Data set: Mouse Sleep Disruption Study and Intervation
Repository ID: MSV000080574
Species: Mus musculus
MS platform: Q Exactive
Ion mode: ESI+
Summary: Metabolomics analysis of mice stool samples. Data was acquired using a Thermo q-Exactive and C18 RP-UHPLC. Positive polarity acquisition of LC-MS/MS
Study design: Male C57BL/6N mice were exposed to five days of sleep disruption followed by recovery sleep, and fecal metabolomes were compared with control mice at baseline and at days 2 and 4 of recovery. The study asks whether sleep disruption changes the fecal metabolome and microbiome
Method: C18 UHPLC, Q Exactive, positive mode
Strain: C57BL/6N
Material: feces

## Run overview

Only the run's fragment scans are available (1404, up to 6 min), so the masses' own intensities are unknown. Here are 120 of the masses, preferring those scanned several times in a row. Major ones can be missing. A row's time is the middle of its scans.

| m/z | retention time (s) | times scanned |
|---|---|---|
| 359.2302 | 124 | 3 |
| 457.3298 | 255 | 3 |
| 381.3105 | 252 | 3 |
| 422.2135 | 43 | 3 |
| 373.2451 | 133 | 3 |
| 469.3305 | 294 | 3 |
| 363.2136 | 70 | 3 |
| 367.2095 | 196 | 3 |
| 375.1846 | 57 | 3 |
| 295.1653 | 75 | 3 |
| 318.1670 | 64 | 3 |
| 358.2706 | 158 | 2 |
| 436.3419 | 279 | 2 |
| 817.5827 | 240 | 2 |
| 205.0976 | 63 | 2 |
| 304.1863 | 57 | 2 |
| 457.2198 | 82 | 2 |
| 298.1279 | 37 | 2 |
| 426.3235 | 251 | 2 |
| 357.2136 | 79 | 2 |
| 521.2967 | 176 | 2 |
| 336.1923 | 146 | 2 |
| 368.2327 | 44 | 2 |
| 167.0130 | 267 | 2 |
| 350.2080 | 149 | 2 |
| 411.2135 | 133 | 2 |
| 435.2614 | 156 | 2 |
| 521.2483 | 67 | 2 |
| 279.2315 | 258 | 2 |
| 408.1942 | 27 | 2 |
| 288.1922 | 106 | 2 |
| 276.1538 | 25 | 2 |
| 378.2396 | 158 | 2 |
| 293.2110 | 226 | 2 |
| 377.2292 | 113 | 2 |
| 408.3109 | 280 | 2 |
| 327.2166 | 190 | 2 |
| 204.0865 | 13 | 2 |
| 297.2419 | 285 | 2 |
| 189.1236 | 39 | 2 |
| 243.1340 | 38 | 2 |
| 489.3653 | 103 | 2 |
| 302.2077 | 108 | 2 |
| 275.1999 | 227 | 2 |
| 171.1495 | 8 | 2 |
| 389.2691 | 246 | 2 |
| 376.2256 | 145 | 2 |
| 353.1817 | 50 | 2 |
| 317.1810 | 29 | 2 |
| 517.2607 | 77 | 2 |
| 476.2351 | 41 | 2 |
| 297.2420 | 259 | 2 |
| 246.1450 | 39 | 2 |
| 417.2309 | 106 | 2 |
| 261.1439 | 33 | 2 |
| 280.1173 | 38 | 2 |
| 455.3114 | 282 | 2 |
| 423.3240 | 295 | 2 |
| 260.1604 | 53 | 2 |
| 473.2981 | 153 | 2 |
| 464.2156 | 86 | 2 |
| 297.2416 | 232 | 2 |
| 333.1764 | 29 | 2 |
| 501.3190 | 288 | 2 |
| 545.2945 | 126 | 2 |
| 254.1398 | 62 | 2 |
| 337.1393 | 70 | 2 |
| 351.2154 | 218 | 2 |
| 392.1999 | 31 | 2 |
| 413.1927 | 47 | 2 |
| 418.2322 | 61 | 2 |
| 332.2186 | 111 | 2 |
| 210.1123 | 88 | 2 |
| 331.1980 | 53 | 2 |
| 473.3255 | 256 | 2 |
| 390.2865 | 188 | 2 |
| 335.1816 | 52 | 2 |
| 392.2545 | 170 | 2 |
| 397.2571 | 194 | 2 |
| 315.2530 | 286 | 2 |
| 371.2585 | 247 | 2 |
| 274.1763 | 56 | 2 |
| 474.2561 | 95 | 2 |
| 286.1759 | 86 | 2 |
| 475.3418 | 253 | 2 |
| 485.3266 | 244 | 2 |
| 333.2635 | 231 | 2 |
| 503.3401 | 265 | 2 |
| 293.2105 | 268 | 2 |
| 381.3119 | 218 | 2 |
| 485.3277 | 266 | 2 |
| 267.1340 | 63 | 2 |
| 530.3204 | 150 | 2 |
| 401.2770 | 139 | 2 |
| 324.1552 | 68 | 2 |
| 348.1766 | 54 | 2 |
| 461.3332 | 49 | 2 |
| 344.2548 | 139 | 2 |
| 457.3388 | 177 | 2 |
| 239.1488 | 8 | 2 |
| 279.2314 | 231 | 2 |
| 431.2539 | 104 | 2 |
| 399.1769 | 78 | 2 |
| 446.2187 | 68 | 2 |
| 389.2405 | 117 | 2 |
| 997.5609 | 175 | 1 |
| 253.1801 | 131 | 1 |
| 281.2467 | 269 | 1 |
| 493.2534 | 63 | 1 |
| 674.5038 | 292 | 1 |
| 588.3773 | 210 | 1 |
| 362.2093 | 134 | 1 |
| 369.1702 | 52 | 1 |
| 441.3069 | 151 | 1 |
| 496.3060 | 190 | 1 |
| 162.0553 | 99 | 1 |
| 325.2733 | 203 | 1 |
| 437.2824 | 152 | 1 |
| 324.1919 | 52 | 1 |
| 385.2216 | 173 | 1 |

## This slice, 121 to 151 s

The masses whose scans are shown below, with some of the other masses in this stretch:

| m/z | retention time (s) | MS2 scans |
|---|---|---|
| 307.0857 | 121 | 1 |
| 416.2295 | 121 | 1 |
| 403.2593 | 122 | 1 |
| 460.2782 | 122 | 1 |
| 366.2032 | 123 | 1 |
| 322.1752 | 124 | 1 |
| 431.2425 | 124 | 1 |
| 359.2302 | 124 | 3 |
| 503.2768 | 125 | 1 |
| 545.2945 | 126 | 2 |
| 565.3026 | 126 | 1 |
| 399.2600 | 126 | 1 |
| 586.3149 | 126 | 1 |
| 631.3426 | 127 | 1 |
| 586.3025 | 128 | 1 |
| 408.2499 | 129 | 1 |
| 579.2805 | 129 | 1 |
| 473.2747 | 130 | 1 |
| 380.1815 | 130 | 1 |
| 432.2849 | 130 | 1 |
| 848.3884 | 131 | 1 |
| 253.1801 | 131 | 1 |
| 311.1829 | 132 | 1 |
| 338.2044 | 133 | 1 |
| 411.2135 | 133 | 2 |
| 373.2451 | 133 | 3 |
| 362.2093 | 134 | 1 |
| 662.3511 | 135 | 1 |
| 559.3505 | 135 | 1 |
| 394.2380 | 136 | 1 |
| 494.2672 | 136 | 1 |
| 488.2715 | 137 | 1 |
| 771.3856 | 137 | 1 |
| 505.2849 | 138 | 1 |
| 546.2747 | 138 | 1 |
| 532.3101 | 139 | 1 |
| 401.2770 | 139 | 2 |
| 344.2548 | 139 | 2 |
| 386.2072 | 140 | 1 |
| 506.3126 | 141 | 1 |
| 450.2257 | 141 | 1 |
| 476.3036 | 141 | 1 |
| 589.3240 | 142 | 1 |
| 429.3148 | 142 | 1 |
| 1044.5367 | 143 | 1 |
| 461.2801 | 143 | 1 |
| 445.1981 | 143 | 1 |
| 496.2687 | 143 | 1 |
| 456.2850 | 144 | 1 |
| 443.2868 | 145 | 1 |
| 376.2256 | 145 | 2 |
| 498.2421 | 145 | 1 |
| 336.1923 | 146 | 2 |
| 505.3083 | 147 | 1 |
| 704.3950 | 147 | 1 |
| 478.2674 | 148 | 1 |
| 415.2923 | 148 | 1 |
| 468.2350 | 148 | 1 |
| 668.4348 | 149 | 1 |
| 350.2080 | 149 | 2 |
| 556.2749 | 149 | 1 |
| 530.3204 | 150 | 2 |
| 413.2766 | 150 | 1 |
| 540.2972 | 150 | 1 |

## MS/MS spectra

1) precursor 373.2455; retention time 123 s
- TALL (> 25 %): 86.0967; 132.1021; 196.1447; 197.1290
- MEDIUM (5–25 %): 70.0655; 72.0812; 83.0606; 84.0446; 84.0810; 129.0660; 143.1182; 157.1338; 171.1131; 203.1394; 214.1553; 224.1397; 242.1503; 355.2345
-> C17H33N4O5+; most likely C17H32N4O5 as [M+H]+. No structure assigned. Confidence 0.98.
Chance of each structure for C17H32N4O5 [M+H]+: Gln-Ile-Leu, CCC(C)C(NC(=O)C(N)CCC(N)=O)C(=O)NC(CC(C)C)C(=O)O 0.08; Gln-Leu-Ile, CCC(C)C(NC(=O)C(CC(C)C)NC(=O)C(N)CCC(N)=O)C(=O)O 0.05; Gln-Leu-Leu, CC(C)CC(NC(=O)C(CC(C)C)NC(=O)C(N)CCC(N)=O)C(=O)O 0.05; none of these 0.82
Peak assignments: 355.2345 C17H31N4O4+; 242.1503 C11H20N3O3+; 224.1397 C11H18N3O2+; 214.1553 C10H20N3O2+; 203.1394 C9H19N2O3+; 197.1290 C10H17N2O2+; 196.1447 C10H18N3O+; 171.1131 C8H15N2O2+; 157.1338 C8H17N2O+; 143.1182 C7H15N2O+; 132.1021 C6H14NO2+; 129.0660 C5H9N2O2+; 86.0967 C5H12N+; 84.0810 C5H10N+; 84.0446 C4H6NO+; 83.0606 C4H7N2+; 72.0812 C4H10N+; 70.0655 C4H8N+

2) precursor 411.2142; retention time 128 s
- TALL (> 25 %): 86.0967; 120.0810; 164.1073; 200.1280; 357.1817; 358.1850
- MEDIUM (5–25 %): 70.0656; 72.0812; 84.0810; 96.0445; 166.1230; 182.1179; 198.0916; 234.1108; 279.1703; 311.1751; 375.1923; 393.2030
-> C20H31N2O7+; most likely C20H30N2O7 as [M+H]+. No structure assigned. A better scan would help confirm this. Confidence 0.73.
Peak assignments: 393.2030 C20H29N2O6+; 375.1923 C20H27N2O5+; 357.1817 C20H25N2O4+; 311.1751 C19H23N2O2+; 279.1703 C15H23N2O3+; 200.1280 C10H18NO3+; 198.0916 C13H12NO+; 182.1179 C10H16NO2+; 166.1230 C10H16NO+; 164.1073 C10H14NO+; 96.0445 C5H6NO+; 86.0967 C5H12N+; 84.0810 C5H10N+; 72.0812 C4H10N+; 70.0656 C4H8N+

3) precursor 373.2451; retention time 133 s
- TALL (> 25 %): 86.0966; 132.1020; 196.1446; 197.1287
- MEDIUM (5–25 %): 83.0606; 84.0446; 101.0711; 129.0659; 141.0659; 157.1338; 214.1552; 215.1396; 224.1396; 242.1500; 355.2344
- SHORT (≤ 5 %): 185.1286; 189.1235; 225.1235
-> Tentatively Gln-Leu-Ile, CCC(C)C(NC(=O)C(CC(C)C)NC(=O)C(N)CCC(N)=O)C(=O)O or a related isomer (C17H32N4O5, [M+H]+). Confidence 0.51.
Peak assignments: 355.2344 C17H31N4O4+; 242.1500 C11H20N3O3+; 225.1235 C11H17N2O3+; 224.1396 C11H18N3O2+; 215.1396 C10H19N2O3+; 214.1552 C10H20N3O2+; 197.1287 C10H17N2O2+; 196.1446 C10H18N3O+; 189.1235 C8H17N2O3+; 185.1286 C9H17N2O2+; 157.1338 C8H17N2O+; 141.0659 C6H9N2O2+; 132.1020 C6H14NO2+; 129.0659 C5H9N2O2+; 101.0711 C4H9N2O+; 86.0966 C5H12N+; 84.0446 C4H6NO+; 83.0606 C4H7N2+

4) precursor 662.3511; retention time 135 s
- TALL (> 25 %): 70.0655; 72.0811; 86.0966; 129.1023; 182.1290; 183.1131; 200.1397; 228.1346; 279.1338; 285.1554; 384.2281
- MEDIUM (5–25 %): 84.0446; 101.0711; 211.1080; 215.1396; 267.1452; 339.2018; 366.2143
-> C31H48N7O9+; most likely C31H47N7O9 as [M+H]+. No structure assigned. Confidence 0.86.
Chance of each structure for C31H47N7O9 [M+H]+: CC(C)C(NC(=O)C(N)CCC(N)=O)C(=O)NCC(=O)NC(C(=O)N1CCCC1C(=O)NC(Cc1ccc(O)cc1)C(=O)O)C(C)C (in silico) 0.19; none of these 0.81
Peak assignments: 384.2281 C22H30N3O3+; 279.1338 C14H19N2O4+; 228.1346 C10H18N3O3+; 215.1396 C10H19N2O3+; 211.1080 C10H15N2O3+; 200.1397 C9H18N3O2+; 183.1131 C9H15N2O2+; 182.1290 C9H16N3O+; 101.0711 C4H9N2O+; 86.0966 C5H12N+; 84.0446 C4H6NO+; 72.0811 C4H10N+; 70.0655 C4H8N+

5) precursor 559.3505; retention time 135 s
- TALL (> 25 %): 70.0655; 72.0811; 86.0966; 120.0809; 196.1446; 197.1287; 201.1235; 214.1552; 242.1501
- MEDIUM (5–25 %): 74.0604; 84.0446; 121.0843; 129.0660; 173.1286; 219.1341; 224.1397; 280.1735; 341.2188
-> Low-mass fragments fit 129.0660 C5H9N2O2+, 86.0966 C5H12N+, 84.0446 C4H6NO+, 74.0604 C3H8NO+, 72.0811 C4H10N+, 70.0655 C4H8N+.

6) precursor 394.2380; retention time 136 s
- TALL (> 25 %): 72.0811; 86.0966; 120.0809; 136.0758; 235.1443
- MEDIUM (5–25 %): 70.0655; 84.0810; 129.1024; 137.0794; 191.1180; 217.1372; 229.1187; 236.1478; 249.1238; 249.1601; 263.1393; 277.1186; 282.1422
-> Low-mass fragments fit 86.0966 C5H12N+, 84.0810 C5H10N+, 72.0811 C4H10N+, 70.0655 C4H8N+.

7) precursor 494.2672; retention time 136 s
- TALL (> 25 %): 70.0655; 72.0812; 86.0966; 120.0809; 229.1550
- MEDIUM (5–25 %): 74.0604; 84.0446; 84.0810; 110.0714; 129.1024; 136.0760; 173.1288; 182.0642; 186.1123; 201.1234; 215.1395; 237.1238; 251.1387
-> Low-mass fragments fit 86.0966 C5H12N+, 84.0810 C5H10N+, 84.0446 C4H6NO+, 74.0604 C3H8NO+, 72.0812 C4H10N+, 70.0655 C4H8N+.

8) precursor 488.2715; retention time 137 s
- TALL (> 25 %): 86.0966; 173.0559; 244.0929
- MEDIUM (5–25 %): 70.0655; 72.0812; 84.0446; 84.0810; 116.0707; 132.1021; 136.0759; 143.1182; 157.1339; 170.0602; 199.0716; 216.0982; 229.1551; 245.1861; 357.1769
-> Best ion formula, uncertain: C21H38N5O8+. Confidence 0.61.
Peak assignments: 357.1769 C15H25N4O6+; 245.1861 C12H25N2O3+; 244.0929 C9H14N3O5+; 229.1551 C11H21N2O3+; 216.0982 C8H14N3O4+; 199.0716 C8H11N2O4+; 173.0559 C6H9N2O4+; 170.0602 C11H8NO+; 157.1339 C8H17N2O+; 143.1182 C7H15N2O+; 136.0759 C8H10NO+; 132.1021 C6H14NO2+; 116.0707 C5H10NO2+; 86.0966 C5H12N+; 84.0810 C5H10N+; 84.0446 C4H6NO+; 72.0812 C4H10N+; 70.0655 C4H8N+

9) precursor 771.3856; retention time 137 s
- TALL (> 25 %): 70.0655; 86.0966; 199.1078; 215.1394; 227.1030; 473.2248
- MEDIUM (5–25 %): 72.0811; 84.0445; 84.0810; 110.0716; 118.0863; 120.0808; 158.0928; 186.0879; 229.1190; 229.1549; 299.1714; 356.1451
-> C33H55N8O13+; most likely C33H54N8O13 as [M+H]+. No structure assigned. Confidence 0.77.
Peak assignments: 229.1549 C11H21N2O3+; 215.1394 C10H19N2O3+; 199.1078 C9H15N2O3+; 186.0879 C7H12N3O3+; 158.0928 C6H12N3O2+; 118.0863 C5H12NO2+; 110.0716 C5H8N3+; 86.0966 C5H12N+; 84.0810 C5H10N+; 84.0445 C4H6NO+; 72.0811 C4H10N+; 70.0655 C4H8N+

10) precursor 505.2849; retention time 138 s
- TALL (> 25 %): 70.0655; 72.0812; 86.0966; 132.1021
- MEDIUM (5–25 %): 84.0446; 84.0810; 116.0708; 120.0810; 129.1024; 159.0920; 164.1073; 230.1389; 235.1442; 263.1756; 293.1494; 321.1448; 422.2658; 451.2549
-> Low-mass fragments fit 159.0920 C10H11N2+, 116.0708 C5H10NO2+, 86.0966 C5H12N+, 84.0810 C5H10N+, 84.0446 C4H6NO+, 72.0812 C4H10N+, 70.0655 C4H8N+.

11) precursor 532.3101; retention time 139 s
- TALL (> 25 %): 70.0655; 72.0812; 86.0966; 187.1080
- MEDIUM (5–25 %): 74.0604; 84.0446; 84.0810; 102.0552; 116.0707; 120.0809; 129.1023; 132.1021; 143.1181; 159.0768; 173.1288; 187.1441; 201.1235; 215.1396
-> C25H43N5NaO6+; most likely C25H43N5O6 as [M+Na]+. No structure assigned. Confidence 0.71.
Peak assignments: 215.1396 C10H19N2O3+; 201.1235 C9H17N2O3+; 187.1441 C9H19N2O2+; 187.1080 C8H15N2O3+; 173.1288 C8H17N2O2+; 159.0768 C6H11N2O3+; 143.1181 C7H15N2O+; 132.1021 C6H14NO2+; 116.0707 C5H10NO2+; 102.0552 C4H8NO2+; 86.0966 C5H12N+; 84.0810 C5H10N+; 84.0446 C4H6NO+; 74.0604 C3H8NO+; 72.0812 C4H10N+; 70.0655 C4H8N+

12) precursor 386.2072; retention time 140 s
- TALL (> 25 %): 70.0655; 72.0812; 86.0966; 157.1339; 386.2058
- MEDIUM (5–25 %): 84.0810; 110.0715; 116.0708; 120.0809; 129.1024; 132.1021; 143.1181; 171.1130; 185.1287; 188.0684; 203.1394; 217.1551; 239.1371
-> C19H29N3NaO4+; most likely C19H29N3O4 as [M+Na]+. No structure assigned. A better scan would help confirm this. Confidence 0.72.
Chance of each structure for C19H29N3O4 [M+Na]+: Val-Val-Phe, CC(C)C(N)C(=O)NC(C(=O)NC(Cc1ccccc1)C(=O)O)C(C)C 0.34; none of these 0.66
Peak assignments: 386.2058 C19H29N3NaO4+ precursor; 239.1371 C10H20N2NaO3+; 217.1551 C10H21N2O3+; 203.1394 C9H19N2O3+; 188.0684 C9H11NNaO2+; 185.1287 C9H17N2O2+; 171.1130 C8H15N2O2+; 157.1339 C8H17N2O+; 143.1181 C7H15N2O+; 132.1021 C6H14NO2+; 116.0708 C5H10NO2+; 110.0715 C5H8N3+; 86.0966 C5H12N+; 84.0810 C5H10N+; 72.0812 C4H10N+; 70.0655 C4H8N+

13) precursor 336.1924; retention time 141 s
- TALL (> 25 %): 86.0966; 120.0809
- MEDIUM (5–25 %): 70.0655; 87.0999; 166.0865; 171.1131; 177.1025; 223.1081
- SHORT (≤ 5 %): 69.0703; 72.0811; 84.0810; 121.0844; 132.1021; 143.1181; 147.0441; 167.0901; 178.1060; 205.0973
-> Tentatively Ile-Gly-Phe, CCC(C)C(N)C(=O)NCC(=O)NC(Cc1ccccc1)C(=O)O or a related isomer (C17H25N3O4, [M+H]+). Confidence 0.61.
Peak assignments: 223.1081 C11H15N2O3+; 177.1025 C10H13N2O+; 171.1131 C8H15N2O2+; 166.0865 C9H12NO2+; 143.1181 C7H15N2O+; 86.0966 C5H12N+; 70.0655 C4H8N+; 69.0703 C5H9+

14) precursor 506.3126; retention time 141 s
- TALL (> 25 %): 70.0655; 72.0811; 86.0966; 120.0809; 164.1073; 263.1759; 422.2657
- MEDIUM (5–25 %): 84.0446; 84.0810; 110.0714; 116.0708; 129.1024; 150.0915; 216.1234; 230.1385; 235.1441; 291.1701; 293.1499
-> Low-mass fragments fit 116.0708 C5H10NO2+, 86.0966 C5H12N+, 84.0810 C5H10N+, 84.0446 C4H6NO+, 72.0811 C4H10N+, 70.0655 C4H8N+.

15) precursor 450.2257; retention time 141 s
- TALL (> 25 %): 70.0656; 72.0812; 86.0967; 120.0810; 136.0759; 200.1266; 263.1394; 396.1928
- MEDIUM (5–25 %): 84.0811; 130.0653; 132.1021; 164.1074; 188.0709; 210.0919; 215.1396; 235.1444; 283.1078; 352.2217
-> Mass differences fit 3 H2O to 396.1928. Low-mass fragments fit 164.1074 C10H14NO+, 130.0653 C9H8N+, 86.0967 C5H12N+, 84.0811 C5H10N+, 72.0812 C4H10N+, 70.0656 C4H8N+.

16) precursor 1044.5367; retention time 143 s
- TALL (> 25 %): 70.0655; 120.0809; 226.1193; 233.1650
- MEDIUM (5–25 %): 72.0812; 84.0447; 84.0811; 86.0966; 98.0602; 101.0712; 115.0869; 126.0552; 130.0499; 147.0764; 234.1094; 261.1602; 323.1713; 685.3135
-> Low-mass fragments fit 147.0764 C5H11N2O3+, 130.0499 C5H8NO3+, 126.0552 C6H8NO2+, 115.0869 C5H11N2O+, 101.0712 C4H9N2O+, 86.0966 C5H12N+, 84.0811 C5H10N+, 84.0447 C4H6NO+, 72.0812 C4H10N+, 70.0655 C4H8N+.

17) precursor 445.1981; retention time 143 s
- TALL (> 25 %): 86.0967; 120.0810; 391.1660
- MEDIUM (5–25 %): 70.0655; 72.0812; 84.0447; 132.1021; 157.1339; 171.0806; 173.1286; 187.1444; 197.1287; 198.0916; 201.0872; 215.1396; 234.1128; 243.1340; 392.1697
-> Mass differences fit 3 H2O to 391.1660. Low-mass fragments fit 157.1339 C8H17N2O+, 86.0967 C5H12N+, 84.0447 C4H6NO+, 72.0812 C4H10N+, 70.0655 C4H8N+. Ranked ion formulas (unconfirmed): C23H29N2O7+ 0.17.

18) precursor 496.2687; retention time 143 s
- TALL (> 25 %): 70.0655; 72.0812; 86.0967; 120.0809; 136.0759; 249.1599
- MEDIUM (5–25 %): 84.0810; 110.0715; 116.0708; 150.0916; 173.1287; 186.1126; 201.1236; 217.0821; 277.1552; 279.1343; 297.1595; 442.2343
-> Low-mass fragments fit 116.0708 C5H10NO2+, 86.0967 C5H12N+, 84.0810 C5H10N+, 72.0812 C4H10N+, 70.0655 C4H8N+. Ranked ion formulas (unconfirmed): C21H42N3O8S+ 0.11.

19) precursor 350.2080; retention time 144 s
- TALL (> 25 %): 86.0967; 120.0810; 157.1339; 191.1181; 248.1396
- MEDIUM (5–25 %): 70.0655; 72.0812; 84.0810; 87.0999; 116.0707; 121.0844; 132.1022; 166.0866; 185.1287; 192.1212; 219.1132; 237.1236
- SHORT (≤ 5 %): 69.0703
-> C18H28N3O4+; most likely C18H27N3O4 as [M+H]+. No structure assigned. Confidence 0.96.
Chance of each structure for C18H27N3O4 [M+H]+: Ala-Phe-Leu, CC(C)CC(NC(=O)C(Cc1ccccc1)NC(=O)C(C)N)C(=O)O 0.16; Ala-Phe-Ile, CCC(C)C(NC(=O)C(Cc1ccccc1)NC(=O)C(C)N)C(=O)O 0.12; none of these 0.72
Peak assignments: 248.1396 C13H18N3O2+; 237.1236 C12H17N2O3+; 219.1132 C12H15N2O2+; 191.1181 C11H15N2O+; 185.1287 C9H17N2O2+; 166.0866 C9H12NO2+; 157.1339 C8H17N2O+; 132.1022 C6H14NO2+; 116.0707 C5H10NO2+; 86.0967 C5H12N+; 84.0810 C5H10N+; 72.0812 C4H10N+; 70.0655 C4H8N+

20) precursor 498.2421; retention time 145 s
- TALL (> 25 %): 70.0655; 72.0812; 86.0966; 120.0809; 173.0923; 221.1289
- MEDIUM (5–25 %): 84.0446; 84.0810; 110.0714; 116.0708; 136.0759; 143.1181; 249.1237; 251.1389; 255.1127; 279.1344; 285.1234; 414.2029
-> Low-mass fragments fit 173.0923 C7H13N2O3+, 116.0708 C5H10NO2+, 86.0966 C5H12N+, 84.0810 C5H10N+, 84.0446 C4H6NO+, 72.0812 C4H10N+, 70.0655 C4H8N+. Ranked ion formulas (unconfirmed): C27H36N3O4S+ 0.13.

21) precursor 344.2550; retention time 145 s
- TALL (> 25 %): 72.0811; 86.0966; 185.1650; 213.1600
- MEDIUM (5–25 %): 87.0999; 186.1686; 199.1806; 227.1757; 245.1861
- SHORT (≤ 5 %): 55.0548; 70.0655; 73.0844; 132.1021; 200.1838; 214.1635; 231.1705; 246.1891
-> C17H34N3O4+; most likely C17H33N3O4 as [M+H]+. No structure assigned. Confidence 0.99. Class: Polypeptides.
Chance of each structure for C17H33N3O4 [M+H]+: Val-Ile-Ile, CCC(C)C(NC(=O)C(NC(=O)C(N)C(C)C)C(C)CC)C(=O)O 0.06; Val-Ile-Leu, CCC(C)C(NC(=O)C(N)C(C)C)C(=O)NC(CC(C)C)C(=O)O 0.04; Val-Leu-Ile, CCC(C)C(NC(=O)C(CC(C)C)NC(=O)C(N)C(C)C)C(=O)O 0.03; none of these 0.87
Peak assignments: 245.1861 C12H25N2O3+; 227.1757 C12H23N2O2+; 213.1600 C11H21N2O2+; 199.1806 C11H23N2O+; 185.1650 C10H21N2O+; 86.0966 C5H12N+; 72.0811 C4H10N+

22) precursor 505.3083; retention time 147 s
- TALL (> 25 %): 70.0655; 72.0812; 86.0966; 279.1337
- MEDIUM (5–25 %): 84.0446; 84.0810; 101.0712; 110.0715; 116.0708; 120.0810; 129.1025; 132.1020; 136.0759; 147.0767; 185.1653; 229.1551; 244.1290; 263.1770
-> Low-mass fragments fit 147.0767 C5H11N2O3+, 116.0708 C5H10NO2+, 101.0712 C4H9N2O+, 86.0966 C5H12N+, 84.0810 C5H10N+, 84.0446 C4H6NO+, 72.0812 C4H10N+, 70.0655 C4H8N+. Ranked ion formulas (unconfirmed): C28H45N2O4S+ 0.14.

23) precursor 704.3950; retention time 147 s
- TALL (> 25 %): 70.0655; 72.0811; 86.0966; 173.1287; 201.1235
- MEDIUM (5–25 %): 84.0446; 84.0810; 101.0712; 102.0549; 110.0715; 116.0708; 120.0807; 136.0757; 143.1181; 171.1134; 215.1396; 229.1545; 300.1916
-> C32H55N7NaO9+; most likely C32H55N7O9 as [M+Na]+. No structure assigned. Another ion of the same compound would help confirm this. Confidence 0.87.
Peak assignments: 229.1545 C11H21N2O3+; 215.1396 C10H19N2O3+; 201.1235 C9H17N2O3+; 173.1287 C8H17N2O2+; 171.1134 C8H15N2O2+; 143.1181 C7H15N2O+; 136.0757 C8H10NO+; 116.0708 C5H10NO2+; 110.0715 C5H8N3+; 102.0549 C4H8NO2+; 101.0712 C4H9N2O+; 86.0966 C5H12N+; 84.0810 C5H10N+; 84.0446 C4H6NO+; 72.0811 C4H10N+; 70.0655 C4H8N+

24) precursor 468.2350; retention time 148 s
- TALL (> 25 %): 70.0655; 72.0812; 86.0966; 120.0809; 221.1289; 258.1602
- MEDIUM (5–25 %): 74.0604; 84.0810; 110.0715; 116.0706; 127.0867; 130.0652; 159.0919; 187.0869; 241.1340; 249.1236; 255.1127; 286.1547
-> Low-mass fragments fit 159.0919 C10H11N2+, 130.0652 C9H8N+, 116.0706 C5H10NO2+, 86.0966 C5H12N+, 84.0810 C5H10N+, 74.0604 C3H8NO+, 72.0812 C4H10N+, 70.0655 C4H8N+. Ranked ion formulas (unconfirmed): C22H34N3O8+ 0.17; C23H38N3O3S2+ 0.09.

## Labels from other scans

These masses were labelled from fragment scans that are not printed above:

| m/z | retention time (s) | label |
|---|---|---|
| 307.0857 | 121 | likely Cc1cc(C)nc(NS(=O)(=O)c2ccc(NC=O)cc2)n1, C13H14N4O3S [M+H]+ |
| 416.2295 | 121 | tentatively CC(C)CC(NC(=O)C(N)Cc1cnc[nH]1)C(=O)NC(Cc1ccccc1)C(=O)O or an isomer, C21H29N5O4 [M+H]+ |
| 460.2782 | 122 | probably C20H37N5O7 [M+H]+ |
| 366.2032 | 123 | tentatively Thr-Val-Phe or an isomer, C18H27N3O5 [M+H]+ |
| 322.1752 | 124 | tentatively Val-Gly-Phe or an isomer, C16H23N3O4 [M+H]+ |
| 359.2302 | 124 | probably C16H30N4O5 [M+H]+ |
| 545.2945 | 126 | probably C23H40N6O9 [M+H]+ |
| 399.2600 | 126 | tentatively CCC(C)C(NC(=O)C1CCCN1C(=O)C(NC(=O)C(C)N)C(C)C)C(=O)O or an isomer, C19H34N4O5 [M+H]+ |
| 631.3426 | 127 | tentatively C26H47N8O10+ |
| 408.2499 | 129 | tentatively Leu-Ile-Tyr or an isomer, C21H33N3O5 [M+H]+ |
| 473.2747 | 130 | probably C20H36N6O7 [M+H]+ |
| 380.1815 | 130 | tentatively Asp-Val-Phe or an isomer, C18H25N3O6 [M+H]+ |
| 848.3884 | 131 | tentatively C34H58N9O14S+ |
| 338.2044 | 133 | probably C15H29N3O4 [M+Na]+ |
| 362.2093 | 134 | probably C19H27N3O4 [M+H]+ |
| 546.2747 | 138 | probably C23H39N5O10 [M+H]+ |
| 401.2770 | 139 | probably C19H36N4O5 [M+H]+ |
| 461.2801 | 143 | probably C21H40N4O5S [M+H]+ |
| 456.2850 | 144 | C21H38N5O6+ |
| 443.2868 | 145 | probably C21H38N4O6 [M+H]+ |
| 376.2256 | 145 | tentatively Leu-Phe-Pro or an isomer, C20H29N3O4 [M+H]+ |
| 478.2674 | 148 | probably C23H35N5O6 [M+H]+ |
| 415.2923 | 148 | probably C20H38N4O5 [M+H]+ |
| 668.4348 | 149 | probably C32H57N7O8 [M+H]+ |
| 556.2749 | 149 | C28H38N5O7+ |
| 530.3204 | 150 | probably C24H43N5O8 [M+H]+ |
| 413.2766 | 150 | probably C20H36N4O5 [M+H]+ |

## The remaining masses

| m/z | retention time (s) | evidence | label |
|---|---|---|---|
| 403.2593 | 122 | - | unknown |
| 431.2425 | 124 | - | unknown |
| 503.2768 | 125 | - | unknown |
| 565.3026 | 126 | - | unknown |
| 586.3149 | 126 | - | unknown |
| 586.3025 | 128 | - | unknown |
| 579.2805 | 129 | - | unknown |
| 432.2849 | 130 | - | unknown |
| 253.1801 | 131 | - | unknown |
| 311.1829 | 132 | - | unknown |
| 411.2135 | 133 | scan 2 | probably C20H30N2O7 [M+H]+ |
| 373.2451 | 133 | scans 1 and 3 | tentatively Gln-Leu-Ile or an isomer, C17H32N4O5 [M+H]+ |
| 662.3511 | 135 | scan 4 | probably C31H47N7O9 [M+H]+ |
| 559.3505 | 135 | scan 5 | unknown |
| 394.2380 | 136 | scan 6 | unknown |
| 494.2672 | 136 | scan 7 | unknown |
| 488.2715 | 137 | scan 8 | tentatively C21H38N5O8+ |
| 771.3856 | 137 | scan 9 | probably C33H54N8O13 [M+H]+ |
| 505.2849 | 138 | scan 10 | unknown |
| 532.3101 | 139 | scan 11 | probably C25H43N5O6 [M+Na]+ |
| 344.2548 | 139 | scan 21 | probably C17H33N3O4 [M+H]+ |
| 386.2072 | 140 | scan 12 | probably C19H29N3O4 [M+Na]+ |
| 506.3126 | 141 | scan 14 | unknown |
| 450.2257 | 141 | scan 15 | unknown |
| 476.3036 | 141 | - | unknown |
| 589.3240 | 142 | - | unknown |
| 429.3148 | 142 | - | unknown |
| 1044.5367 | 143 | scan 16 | unknown |
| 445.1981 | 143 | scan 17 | unknown |
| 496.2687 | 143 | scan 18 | unknown |
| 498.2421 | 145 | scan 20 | unknown |
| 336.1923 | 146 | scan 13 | tentatively Ile-Gly-Phe or an isomer, C17H25N3O4 [M+H]+ |
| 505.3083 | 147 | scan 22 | unknown |
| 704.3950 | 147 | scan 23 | probably C32H55N7O9 [M+Na]+ |
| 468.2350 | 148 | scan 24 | unknown |
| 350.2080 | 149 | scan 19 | probably C18H27N3O4 [M+H]+ |
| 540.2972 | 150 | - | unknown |